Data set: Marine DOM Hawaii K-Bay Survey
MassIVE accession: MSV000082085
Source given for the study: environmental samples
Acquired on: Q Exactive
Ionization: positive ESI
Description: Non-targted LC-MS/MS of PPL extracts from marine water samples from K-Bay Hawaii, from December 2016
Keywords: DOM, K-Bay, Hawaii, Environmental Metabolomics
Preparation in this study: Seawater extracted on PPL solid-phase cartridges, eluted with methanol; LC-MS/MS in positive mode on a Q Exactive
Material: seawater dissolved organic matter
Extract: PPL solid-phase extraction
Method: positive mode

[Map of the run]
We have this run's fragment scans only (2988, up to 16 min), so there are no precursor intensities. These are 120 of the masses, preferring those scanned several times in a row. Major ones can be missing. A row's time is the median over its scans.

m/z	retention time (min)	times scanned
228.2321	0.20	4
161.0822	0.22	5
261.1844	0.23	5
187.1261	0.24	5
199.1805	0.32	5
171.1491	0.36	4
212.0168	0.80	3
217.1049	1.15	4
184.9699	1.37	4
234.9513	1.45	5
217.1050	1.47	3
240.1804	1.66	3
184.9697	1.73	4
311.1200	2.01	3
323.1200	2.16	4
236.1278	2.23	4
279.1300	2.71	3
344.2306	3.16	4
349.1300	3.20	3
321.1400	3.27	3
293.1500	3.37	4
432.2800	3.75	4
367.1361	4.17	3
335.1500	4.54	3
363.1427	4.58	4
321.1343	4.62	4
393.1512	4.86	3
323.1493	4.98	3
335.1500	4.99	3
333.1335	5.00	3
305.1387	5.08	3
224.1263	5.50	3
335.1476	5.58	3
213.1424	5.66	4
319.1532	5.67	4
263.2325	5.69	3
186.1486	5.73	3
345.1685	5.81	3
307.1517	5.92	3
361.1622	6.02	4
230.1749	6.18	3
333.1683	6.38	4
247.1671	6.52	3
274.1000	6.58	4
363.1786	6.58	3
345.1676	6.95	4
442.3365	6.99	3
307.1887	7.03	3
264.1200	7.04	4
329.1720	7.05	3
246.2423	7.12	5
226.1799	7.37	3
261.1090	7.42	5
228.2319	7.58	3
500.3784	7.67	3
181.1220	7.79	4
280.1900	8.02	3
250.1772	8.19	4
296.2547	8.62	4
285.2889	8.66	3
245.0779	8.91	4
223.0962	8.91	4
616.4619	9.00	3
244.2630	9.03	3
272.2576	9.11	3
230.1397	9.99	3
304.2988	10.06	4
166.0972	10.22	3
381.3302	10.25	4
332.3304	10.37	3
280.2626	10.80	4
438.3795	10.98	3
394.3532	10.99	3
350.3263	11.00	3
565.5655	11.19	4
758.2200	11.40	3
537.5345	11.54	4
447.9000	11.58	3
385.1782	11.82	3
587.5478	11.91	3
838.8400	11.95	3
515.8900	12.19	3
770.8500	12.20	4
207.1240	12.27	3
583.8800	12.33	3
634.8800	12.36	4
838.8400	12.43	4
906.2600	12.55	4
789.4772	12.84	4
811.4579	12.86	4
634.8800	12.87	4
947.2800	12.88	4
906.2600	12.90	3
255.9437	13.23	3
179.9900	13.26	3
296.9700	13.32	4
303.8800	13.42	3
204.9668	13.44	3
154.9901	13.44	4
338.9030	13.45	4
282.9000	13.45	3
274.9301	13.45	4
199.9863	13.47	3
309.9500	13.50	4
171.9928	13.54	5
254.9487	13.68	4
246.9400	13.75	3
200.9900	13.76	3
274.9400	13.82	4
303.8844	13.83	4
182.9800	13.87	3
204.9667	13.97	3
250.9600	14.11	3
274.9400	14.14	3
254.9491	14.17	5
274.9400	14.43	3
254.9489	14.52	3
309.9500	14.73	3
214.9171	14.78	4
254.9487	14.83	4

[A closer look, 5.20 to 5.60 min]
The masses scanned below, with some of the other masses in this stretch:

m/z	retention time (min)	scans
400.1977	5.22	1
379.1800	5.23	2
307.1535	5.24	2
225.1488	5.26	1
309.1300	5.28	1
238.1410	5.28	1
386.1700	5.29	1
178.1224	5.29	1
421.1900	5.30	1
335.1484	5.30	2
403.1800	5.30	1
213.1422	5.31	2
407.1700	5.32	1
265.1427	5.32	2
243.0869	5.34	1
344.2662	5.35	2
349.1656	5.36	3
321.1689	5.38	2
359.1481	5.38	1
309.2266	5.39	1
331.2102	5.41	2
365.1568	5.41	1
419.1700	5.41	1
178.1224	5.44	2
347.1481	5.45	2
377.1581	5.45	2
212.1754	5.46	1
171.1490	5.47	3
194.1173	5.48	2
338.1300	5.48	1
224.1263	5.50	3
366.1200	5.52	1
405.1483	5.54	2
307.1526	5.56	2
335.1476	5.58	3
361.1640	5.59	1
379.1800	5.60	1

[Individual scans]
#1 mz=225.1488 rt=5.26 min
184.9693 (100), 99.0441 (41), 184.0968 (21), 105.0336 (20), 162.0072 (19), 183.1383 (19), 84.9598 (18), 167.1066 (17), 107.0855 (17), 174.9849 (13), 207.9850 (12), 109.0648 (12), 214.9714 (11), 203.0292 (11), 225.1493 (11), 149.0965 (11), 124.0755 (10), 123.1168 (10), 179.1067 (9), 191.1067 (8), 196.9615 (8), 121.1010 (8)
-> The ion is C13H21O3+. A better scan would help confirm this. Much of the strong signal is not assigned to this ion.

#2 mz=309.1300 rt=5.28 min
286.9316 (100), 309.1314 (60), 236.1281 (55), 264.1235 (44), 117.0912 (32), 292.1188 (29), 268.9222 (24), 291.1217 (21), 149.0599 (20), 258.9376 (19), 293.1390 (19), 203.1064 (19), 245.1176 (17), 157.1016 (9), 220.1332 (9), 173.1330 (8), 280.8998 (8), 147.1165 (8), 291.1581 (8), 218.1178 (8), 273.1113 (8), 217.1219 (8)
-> Small ions: 157.1016 C12H13+, 147.1165 C11H15+, 117.0912 C6H13O2+. No formula scored well. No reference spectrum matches.

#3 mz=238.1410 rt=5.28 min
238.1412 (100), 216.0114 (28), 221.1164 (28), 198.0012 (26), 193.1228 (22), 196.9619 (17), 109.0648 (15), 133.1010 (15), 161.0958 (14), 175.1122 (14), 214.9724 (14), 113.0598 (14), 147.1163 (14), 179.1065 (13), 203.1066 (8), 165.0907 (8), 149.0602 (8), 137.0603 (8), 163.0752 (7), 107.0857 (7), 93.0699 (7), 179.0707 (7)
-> Tentative composition C11H21NNaO3+. Another ion of the same compound would help confirm this.
Annotated peaks: m/z 238.1412 C11H21NNaO3+ (precursor) | m/z 179.1065 C11H15O2+ | m/z 165.0907 C10H13O2+ | m/z 161.0958 C11H13O+ | m/z 147.1163 C11H15+ | m/z 137.0603 C8H9O2+ | m/z 133.1010 C10H13+ | m/z 113.0598 C6H9O2+ | m/z 109.0648 C7H9O+ | m/z 107.0857 C8H11+ | m/z 93.0699 C7H9+

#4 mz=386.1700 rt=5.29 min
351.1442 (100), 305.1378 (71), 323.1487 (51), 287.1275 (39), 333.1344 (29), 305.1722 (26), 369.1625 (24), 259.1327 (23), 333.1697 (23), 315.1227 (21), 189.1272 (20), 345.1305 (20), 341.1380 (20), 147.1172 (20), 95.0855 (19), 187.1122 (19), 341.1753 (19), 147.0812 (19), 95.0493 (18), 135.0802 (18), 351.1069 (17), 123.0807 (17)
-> Small ions: 147.1172 C11H15+, 123.0807 C8H11O+, 95.0855 C7H11+, 95.0493 C6H7O+. No formula scored well. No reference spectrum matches.

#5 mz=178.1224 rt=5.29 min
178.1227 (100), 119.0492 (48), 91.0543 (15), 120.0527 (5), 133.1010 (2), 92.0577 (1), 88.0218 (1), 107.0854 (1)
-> The ion is C11H16NO+.
Annotated peaks: m/z 178.1227 C11H16NO+ (precursor) | m/z 119.0492 C8H7O+ loss of C3H9N | m/z 91.0543 C7H7+ loss of C4H9NO

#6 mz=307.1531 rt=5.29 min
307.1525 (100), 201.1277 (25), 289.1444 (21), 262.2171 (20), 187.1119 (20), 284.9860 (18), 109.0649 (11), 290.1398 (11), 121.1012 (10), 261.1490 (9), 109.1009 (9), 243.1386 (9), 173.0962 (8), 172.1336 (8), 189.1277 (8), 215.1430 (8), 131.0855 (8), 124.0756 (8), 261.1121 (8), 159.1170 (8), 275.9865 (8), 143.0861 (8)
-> The ion is C17H23O5+.
Annotated peaks: m/z 307.1525 C17H23O5+ (precursor) | m/z 289.1444 C17H21O4+ loss of H2O | m/z 261.1490 C16H21O3+ loss of CH2O2 | m/z 261.1121 C15H17O4+ loss of C2H6O | m/z 243.1386 C16H19O2+ loss of CH2O2 + H2O | m/z 215.1430 C15H19O+ loss of C2H4O4 | m/z 201.1277 C14H17O+ | m/z 189.1277 C13H17O+ | m/z 187.1119 C13H15O+ | m/z 173.0962 C12H13O+ | m/z 159.1170 C12H15+ | m/z 143.0861 C11H11+ | m/z 131.0855 C10H11+ | m/z 121.1012 C9H13+ | m/z 109.1009 C8H13+ | m/z 109.0649 C7H9O+
Chance of each structure for C17H22O5 [M+H]+: Tenulin, CC1CC2OC(=O)C3(C)C2C(OC3(C)O)C2(C)C(=O)C=CC12 0.24 | C=C1C(=O)OC2CC3(C)OC3CCC(C)=CC(OC(C)=O)C12 0.10 | CC(=O)OC1CC2(C)CCC3C(C)C(=O)OC3C2=C(C)C1=O 0.08 | something else 0.58

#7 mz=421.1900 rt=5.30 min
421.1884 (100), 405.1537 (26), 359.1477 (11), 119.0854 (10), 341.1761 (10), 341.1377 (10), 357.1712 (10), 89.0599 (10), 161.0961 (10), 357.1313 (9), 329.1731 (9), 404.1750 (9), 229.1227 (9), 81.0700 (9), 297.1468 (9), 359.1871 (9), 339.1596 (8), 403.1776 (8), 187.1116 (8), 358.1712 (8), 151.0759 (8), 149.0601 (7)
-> Small ions: 151.0759 C9H11O2+, 119.0854 C9H11+, 89.0599 C4H9O2+, 81.0700 C6H9+. No formula scored well. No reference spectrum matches.

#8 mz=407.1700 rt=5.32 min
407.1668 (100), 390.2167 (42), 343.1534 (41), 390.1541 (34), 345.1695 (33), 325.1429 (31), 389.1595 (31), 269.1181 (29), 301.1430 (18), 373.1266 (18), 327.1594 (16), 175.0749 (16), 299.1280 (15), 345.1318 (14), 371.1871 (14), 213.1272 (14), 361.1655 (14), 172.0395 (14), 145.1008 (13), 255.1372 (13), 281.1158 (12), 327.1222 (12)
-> Mass differences fit H2O to 389.1595, CH2O2 to 361.1655, CH2O2 + H2O to 343.1534. Small ions: 145.1008 C11H13+. No formula scored well. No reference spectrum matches.

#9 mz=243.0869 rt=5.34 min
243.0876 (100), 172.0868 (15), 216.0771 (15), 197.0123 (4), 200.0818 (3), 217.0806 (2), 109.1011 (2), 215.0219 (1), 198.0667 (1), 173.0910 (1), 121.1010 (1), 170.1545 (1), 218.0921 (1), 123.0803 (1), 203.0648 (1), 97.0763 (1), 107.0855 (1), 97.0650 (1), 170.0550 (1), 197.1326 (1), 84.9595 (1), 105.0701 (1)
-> Likely lumichrome, Cc1cc2nc3[nH]c(=O)[nH]c(=O)c3nc2cc1C (C12H10N4O2, [M+H]+). Likely class: Pteridines and derivatives.
Annotated peaks: m/z 243.0876 C12H11N4O2+ (precursor) | m/z 216.0771 C11H10N3O2+ loss of HCN | m/z 200.0818 C11H10N3O+ loss of HNCO | m/z 198.0667 C11H8N3O+ loss of CH3NO | m/z 172.0868 C10H10N3+ loss of C2HNO2
Chance of each structure for C12H10N4O2 [M+H]+: lumichrome, Cc1cc2nc3[nH]c(=O)[nH]c(=O)c3nc2cc1C 0.89 | something else 0.11

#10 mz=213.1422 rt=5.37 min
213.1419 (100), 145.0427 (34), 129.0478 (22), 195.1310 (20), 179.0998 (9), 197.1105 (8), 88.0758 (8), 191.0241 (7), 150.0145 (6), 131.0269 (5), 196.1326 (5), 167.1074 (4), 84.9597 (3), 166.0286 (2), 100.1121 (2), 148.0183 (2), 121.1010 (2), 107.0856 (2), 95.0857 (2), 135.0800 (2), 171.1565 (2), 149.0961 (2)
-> Mass differences fit H2O to 195.1310. Small ions: 121.1010 C9H13+, 107.0856 C8H11+, 100.1121 C6H14N+, 95.0857 C7H11+. No formula scored well. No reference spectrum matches.

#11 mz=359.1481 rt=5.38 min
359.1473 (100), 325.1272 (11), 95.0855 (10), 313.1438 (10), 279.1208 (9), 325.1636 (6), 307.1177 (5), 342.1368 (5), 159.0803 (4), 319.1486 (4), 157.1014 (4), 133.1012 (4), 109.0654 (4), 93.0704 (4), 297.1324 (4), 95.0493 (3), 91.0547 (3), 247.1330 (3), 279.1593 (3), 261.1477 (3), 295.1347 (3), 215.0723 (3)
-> The ion is C20H23O6+.
Annotated peaks: m/z 359.1473 C20H23O6+ (precursor) | m/z 313.1438 C19H21O4+ loss of CH2O2 | m/z 307.1177 C16H19O6+ loss of C4H4 | m/z 261.1477 C16H21O3+ loss of C4H2O3 | m/z 247.1330 C15H19O3+ | m/z 159.0803 C11H11O+ | m/z 157.1014 C12H13+ | m/z 133.1012 C10H13+ | m/z 109.0654 C7H9O+ | m/z 95.0855 C7H11+ | m/z 95.0493 C6H7O+ | m/z 93.0704 C7H9+ | m/z 91.0547 C7H7+

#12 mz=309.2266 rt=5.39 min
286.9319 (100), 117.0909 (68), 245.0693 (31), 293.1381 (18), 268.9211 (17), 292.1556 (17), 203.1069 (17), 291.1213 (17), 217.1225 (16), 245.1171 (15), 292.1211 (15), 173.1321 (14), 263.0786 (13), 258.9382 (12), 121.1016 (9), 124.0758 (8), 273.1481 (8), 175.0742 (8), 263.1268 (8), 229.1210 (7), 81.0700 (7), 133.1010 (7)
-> Tentative composition C15H33O6+. A better scan would help confirm this. Much of the strong signal is not assigned to this ion.

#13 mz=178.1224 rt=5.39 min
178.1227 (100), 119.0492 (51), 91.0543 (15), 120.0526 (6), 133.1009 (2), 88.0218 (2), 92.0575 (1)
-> The ion is C11H16NO+.
Annotated peaks: m/z 178.1227 C11H16NO+ (precursor) | m/z 119.0492 C8H7O+ loss of C3H9N | m/z 91.0543 C7H7+ loss of C4H9NO

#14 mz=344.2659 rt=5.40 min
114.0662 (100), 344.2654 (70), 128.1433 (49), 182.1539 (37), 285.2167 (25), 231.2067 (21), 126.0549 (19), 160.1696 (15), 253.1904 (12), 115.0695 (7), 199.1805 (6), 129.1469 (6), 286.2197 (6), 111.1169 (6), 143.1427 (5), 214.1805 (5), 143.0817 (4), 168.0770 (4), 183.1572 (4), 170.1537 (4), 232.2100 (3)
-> Candidate ion formulas, none certain: C16H34N5O3+ 0.62. Top candidate: [M+H]+ of C16H33N5O3. Under C16H34N5O3+: fragments: 285.2167 C15H29N2O3+, 253.1904 C14H25N2O2+, 231.2067 C12H27N2O2+, 214.1805 C12H24NO2+, 199.1805 C11H23N2O+, 182.1539 C11H20NO+, 168.0770 C7H10N3O2+, 160.1696 C9H22NO+, 143.1427 C9H19O+, 143.0817 C6H11N2O2+, 128.1433 C8H18N+, 126.0549 C6H8NO2+, 114.0662 C4H8N3O+, 111.1169 C8H15+. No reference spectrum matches.

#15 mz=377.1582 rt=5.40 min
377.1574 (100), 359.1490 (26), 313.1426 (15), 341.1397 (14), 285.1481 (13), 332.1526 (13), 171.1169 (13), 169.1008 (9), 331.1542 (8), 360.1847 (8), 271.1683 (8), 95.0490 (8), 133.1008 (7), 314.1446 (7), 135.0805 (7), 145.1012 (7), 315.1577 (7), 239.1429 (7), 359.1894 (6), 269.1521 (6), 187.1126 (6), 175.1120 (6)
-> C20H25O7+; most likely C20H24O7 as [M+H]+. No structure assigned.
Annotated peaks: m/z 377.1574 C20H25O7+ (precursor) | m/z 359.1490 C20H23O6+ loss of H2O | m/z 341.1397 C20H21O5+ loss of 2 H2O | m/z 331.1542 C19H23O5+ loss of CH2O2 | m/z 315.1577 C19H23O4+ loss of CH2O3 | m/z 313.1426 C19H21O4+ loss of CH2O2 + H2O | m/z 285.1481 C18H21O3+ loss of C2H4O4 | m/z 271.1683 C18H23O2+ | m/z 239.1429 C17H19O+ | m/z 187.1126 C13H15O+ | m/z 175.1120 C12H15O+ | m/z 171.1169 C13H15+ | m/z 169.1008 C13H13+ | m/z 145.1012 C11H13+ | m/z 135.0805 C9H11O+ | m/z 133.1008 C10H13+ | m/z 95.0490 C6H7O+
Chance of each structure for C20H24O7 [M+H]+: Ailanthone, C=C1C(O)C2(O)OCC34C(CC5C(C)=CC(=O)C(O)C5(C)C23)OC(=O)CC14 0.44 | Shinjudilactone, CC1=CC(=O)C(O)C2(C)C1CC1OC(=O)CC3C(C)C4(O)C(=O)OCC13C42 0.04 | CC1CC2OC(=O)C13CCC14CC(OC1=O)C1OC1(C)C1CC2(O)C3C14O 0.03 | something else 0.49

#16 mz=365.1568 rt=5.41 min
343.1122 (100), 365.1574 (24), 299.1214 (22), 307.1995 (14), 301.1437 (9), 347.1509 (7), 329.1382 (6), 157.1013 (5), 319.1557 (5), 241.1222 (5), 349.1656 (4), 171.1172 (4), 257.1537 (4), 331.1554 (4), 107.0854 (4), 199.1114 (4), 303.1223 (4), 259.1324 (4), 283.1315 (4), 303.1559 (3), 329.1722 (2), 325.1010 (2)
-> Tentative composition C19H25O7+. Much of the strong signal is not assigned to this ion.

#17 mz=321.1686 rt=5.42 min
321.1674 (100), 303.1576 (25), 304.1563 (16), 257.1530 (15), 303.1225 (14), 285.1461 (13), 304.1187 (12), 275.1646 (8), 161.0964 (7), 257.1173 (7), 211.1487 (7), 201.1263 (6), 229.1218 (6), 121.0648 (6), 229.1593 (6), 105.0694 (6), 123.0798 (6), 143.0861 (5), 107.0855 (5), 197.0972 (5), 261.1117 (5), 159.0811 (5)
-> Mass differences fit H2O to 303.1576, CH2O2 to 275.1646, CH2O2 + H2O to 257.1530. Small ions: 143.0861 C11H11+, 121.0648 C8H9O+, 107.0855 C8H11+, 105.0694 C8H9+. No formula scored well. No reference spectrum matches.

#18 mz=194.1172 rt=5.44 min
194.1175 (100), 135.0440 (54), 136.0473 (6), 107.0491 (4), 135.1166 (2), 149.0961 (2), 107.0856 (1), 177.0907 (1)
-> The ion is C11H16NO2+.
Annotated peaks: m/z 194.1175 C11H16NO2+ (precursor) | m/z 135.1166 C10H15+ loss of CHNO2 | m/z 135.0440 C8H7O2+ loss of C3H9N | m/z 107.0491 C7H7O+ loss of C4H9NO

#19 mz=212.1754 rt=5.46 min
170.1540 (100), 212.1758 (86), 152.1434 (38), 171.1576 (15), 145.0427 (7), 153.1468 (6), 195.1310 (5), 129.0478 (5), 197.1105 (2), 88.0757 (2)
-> C11H22N3O+; most likely C11H21N3O as [M+H]+. No structure assigned. A better scan would help confirm this.
Annotated peaks: m/z 212.1758 C11H22N3O+ (precursor) | m/z 170.1540 C10H20NO+ loss of CH2N2 | m/z 152.1434 C10H18N+ loss of CH4N2O

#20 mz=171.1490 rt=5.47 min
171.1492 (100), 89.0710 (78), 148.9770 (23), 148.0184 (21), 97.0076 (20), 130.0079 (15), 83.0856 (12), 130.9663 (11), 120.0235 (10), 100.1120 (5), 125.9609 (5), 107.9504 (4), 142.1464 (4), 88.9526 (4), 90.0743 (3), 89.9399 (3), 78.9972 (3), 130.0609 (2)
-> The ion is C9H19N2O+. A better scan would help confirm this.

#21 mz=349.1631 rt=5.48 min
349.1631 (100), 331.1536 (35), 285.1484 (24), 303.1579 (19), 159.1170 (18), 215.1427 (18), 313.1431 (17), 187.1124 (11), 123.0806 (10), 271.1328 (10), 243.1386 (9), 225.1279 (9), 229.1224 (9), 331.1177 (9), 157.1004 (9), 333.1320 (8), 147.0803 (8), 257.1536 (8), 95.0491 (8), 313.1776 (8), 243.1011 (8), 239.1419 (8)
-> C19H25O6+; most likely C19H24O6 as [M+H]+. No structure assigned.
Annotated peaks: m/z 349.1631 C19H25O6+ (precursor) | m/z 333.1320 C18H21O6+ loss of CH4 | m/z 331.1536 C19H23O5+ loss of H2O | m/z 313.1431 C19H21O4+ loss of 2 H2O | m/z 303.1579 C18H23O4+ loss of CH2O2 | m/z 285.1484 C18H21O3+ loss of CH2O2 + H2O | m/z 271.1328 C17H19O3+ loss of C2H6O3 | m/z 257.1536 C17H21O2+ loss of C2H4O4 | m/z 243.1386 C16H19O2+ | m/z 243.1011 C15H15O3+ | m/z 239.1419 C17H19O+ | m/z 229.1224 C15H17O2+ | m/z 225.1279 C16H17O+ | m/z 215.1427 C15H19O+ | m/z 187.1124 C13H15O+ | m/z 159.1170 C12H15+ | m/z 157.1004 C12H13+ | m/z 147.0803 C10H11O+ | m/z 123.0806 C8H11O+ | m/z 95.0491 C6H7O+

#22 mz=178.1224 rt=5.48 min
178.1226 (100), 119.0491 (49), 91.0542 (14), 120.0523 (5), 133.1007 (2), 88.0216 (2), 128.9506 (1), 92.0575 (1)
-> The ion is C11H16NO+.
Annotated peaks: m/z 178.1226 C11H16NO+ (precursor) | m/z 119.0491 C8H7O+ loss of C3H9N | m/z 91.0542 C7H7+ loss of C4H9NO

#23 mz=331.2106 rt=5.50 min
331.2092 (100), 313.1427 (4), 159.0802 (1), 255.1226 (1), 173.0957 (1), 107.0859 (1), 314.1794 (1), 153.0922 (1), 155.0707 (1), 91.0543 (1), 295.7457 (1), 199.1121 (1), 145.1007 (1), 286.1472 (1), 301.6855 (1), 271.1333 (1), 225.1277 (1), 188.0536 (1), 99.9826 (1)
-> Small ions: 155.0707 C8H11O3+, 107.0859 C8H11+, 91.0543 C7H7+. No formula scored well. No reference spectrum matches.

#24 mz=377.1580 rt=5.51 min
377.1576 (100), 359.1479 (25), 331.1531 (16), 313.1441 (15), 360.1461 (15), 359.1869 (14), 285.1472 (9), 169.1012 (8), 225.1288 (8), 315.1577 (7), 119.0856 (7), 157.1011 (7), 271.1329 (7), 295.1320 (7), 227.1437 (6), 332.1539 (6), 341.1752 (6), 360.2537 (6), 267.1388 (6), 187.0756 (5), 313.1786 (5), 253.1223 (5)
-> Tentatively Ailanthone, C=C1C(O)C2(O)OCC34C(CC5C(C)=CC(=O)C(O)C5(C)C23)OC(=O)CC14 (C20H24O7, [M+H]+).
Annotated peaks: m/z 377.1576 C20H25O7+ (precursor) | m/z 359.1479 C20H23O6+ loss of H2O | m/z 331.1531 C19H23O5+ loss of CH2O2 | m/z 315.1577 C19H23O4+ loss of CH2O3 | m/z 313.1441 C19H21O4+ loss of CH2O2 + H2O | m/z 295.1320 C19H19O3+ | m/z 285.1472 C18H21O3+ loss of C2H4O4 | m/z 271.1329 C17H19O3+ | m/z 267.1388 C18H19O2+ | m/z 253.1223 C17H17O2+ | m/z 227.1437 C16H19O+ | m/z 187.0756 C12H11O2+ | m/z 169.1012 C13H13+ | m/z 157.1011 C12H13+ | m/z 119.0856 C9H11+
Chance of each structure for C20H24O7 [M+H]+: Ailanthone, C=C1C(O)C2(O)OCC34C(CC5C(C)=CC(=O)C(O)C5(C)C23)OC(=O)CC14 0.61 | Shinjudilactone, CC1=CC(=O)C(O)C2(C)C1CC1OC(=O)CC3C(C)C4(O)C(=O)OCC13C42 0.16 | something else 0.23

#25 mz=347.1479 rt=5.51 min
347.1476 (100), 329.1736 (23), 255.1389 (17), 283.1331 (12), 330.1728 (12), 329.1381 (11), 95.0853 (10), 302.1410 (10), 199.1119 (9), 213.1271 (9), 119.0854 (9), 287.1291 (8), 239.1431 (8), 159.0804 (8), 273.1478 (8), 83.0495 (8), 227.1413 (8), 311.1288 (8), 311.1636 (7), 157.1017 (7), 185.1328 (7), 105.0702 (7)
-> C19H23O6+; most likely C19H22O6 as [M+H]+. No structure assigned.
Annotated peaks: m/z 347.1476 C19H23O6+ (precursor) | m/z 329.1381 C19H21O5+ loss of H2O | m/z 311.1288 C19H19O4+ loss of 2 H2O | m/z 287.1291 C17H19O4+ loss of C2H4O2 | m/z 283.1331 C18H19O3+ loss of CH2O2 + H2O | m/z 273.1478 C17H21O3+ loss of C2H2O3 | m/z 255.1389 C17H19O2+ loss of C2H4O4 | m/z 239.1431 C17H19O+ | m/z 213.1271 C15H17O+ | m/z 199.1119 C14H15O+ | m/z 185.1328 C14H17+ | m/z 159.0804 C11H11O+ | m/z 157.1017 C12H13+ | m/z 119.0854 C9H11+ | m/z 105.0702 C8H9+ | m/z 95.0853 C7H11+ | m/z 83.0495 C5H7O+
Chance of each structure for C19H22O6 [M+H]+: Hallolactone A, CC(C)c1oc(=O)cc2c1CC1OC(=O)C3(C)C(O)C4OC4C2(C)C13 0.06 | Gibberellic acid, C=C1CC23CC1(O)CCC2C12C=CC(O)C(C)(C(=O)O1)C2C3C(=O)O 0.05 | something else 0.89

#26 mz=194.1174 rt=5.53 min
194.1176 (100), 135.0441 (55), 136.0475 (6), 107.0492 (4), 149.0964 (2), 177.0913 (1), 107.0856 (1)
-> The ion is C11H16NO2+.
Annotated peaks: m/z 194.1176 C11H16NO2+ (precursor) | m/z 135.0441 C8H7O2+ loss of C3H9N | m/z 107.0492 C7H7O+ loss of C4H9NO

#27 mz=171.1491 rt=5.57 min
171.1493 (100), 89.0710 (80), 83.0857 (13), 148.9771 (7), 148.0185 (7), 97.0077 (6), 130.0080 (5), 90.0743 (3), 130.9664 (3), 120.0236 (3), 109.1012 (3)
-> C9H19N2O+; most likely C9H18N2O as [M+H]+. No structure assigned. A better scan would help confirm this.
Annotated peaks: m/z 171.1493 C9H19N2O+ (precursor) | m/z 89.0710 C3H9N2O+ loss of C6H10 | m/z 83.0857 C6H11+ loss of C3H8N2O

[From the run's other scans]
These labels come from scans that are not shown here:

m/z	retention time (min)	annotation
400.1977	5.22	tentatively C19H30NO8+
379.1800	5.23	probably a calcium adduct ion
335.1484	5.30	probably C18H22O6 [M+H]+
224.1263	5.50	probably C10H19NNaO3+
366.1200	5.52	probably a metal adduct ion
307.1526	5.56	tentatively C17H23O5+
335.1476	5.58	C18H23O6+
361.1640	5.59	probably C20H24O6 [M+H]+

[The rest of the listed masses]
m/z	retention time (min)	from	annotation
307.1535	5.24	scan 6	C17H23O5+
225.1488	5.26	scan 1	probably C13H21O3+ (the spectrum may be mixed)
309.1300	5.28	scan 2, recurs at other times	unlabelled (perhaps background, or a peak's tail)
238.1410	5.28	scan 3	tentatively C11H21NNaO3+
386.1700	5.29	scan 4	unlabelled
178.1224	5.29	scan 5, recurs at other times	C11H16NO+ (perhaps background, or a peak's tail)
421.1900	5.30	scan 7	unlabelled
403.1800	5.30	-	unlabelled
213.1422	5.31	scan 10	unlabelled
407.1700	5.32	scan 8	unlabelled
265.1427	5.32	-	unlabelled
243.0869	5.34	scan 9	likely lumichrome, C12H10N4O2 [M+H]+
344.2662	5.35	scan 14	unlabelled
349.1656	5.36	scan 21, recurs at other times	probably C19H24O6 [M+H]+ (perhaps background, or a peak's tail)
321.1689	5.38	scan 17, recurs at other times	unlabelled (perhaps background, or a peak's tail)
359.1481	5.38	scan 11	C20H23O6+
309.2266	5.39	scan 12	tentatively C15H33O6+ (the spectrum may be mixed)
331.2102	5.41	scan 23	unlabelled
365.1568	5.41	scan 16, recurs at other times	tentatively C19H25O7+ (the spectrum may be mixed) (perhaps background, or a peak's tail)
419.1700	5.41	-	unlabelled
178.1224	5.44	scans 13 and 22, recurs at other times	C11H16NO+ (perhaps background, or a peak's tail)
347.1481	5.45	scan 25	probably C19H22O6 [M+H]+
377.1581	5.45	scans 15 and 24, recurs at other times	tentatively Ailanthone, C20H24O7 [M+H]+ (perhaps background, or a peak's tail)
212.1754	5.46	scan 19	probably C11H21N3O [M+H]+
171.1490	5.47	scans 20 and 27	probably C9H18N2O [M+H]+
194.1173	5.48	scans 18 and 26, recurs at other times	C11H16NO2+ (perhaps background, or a peak's tail)
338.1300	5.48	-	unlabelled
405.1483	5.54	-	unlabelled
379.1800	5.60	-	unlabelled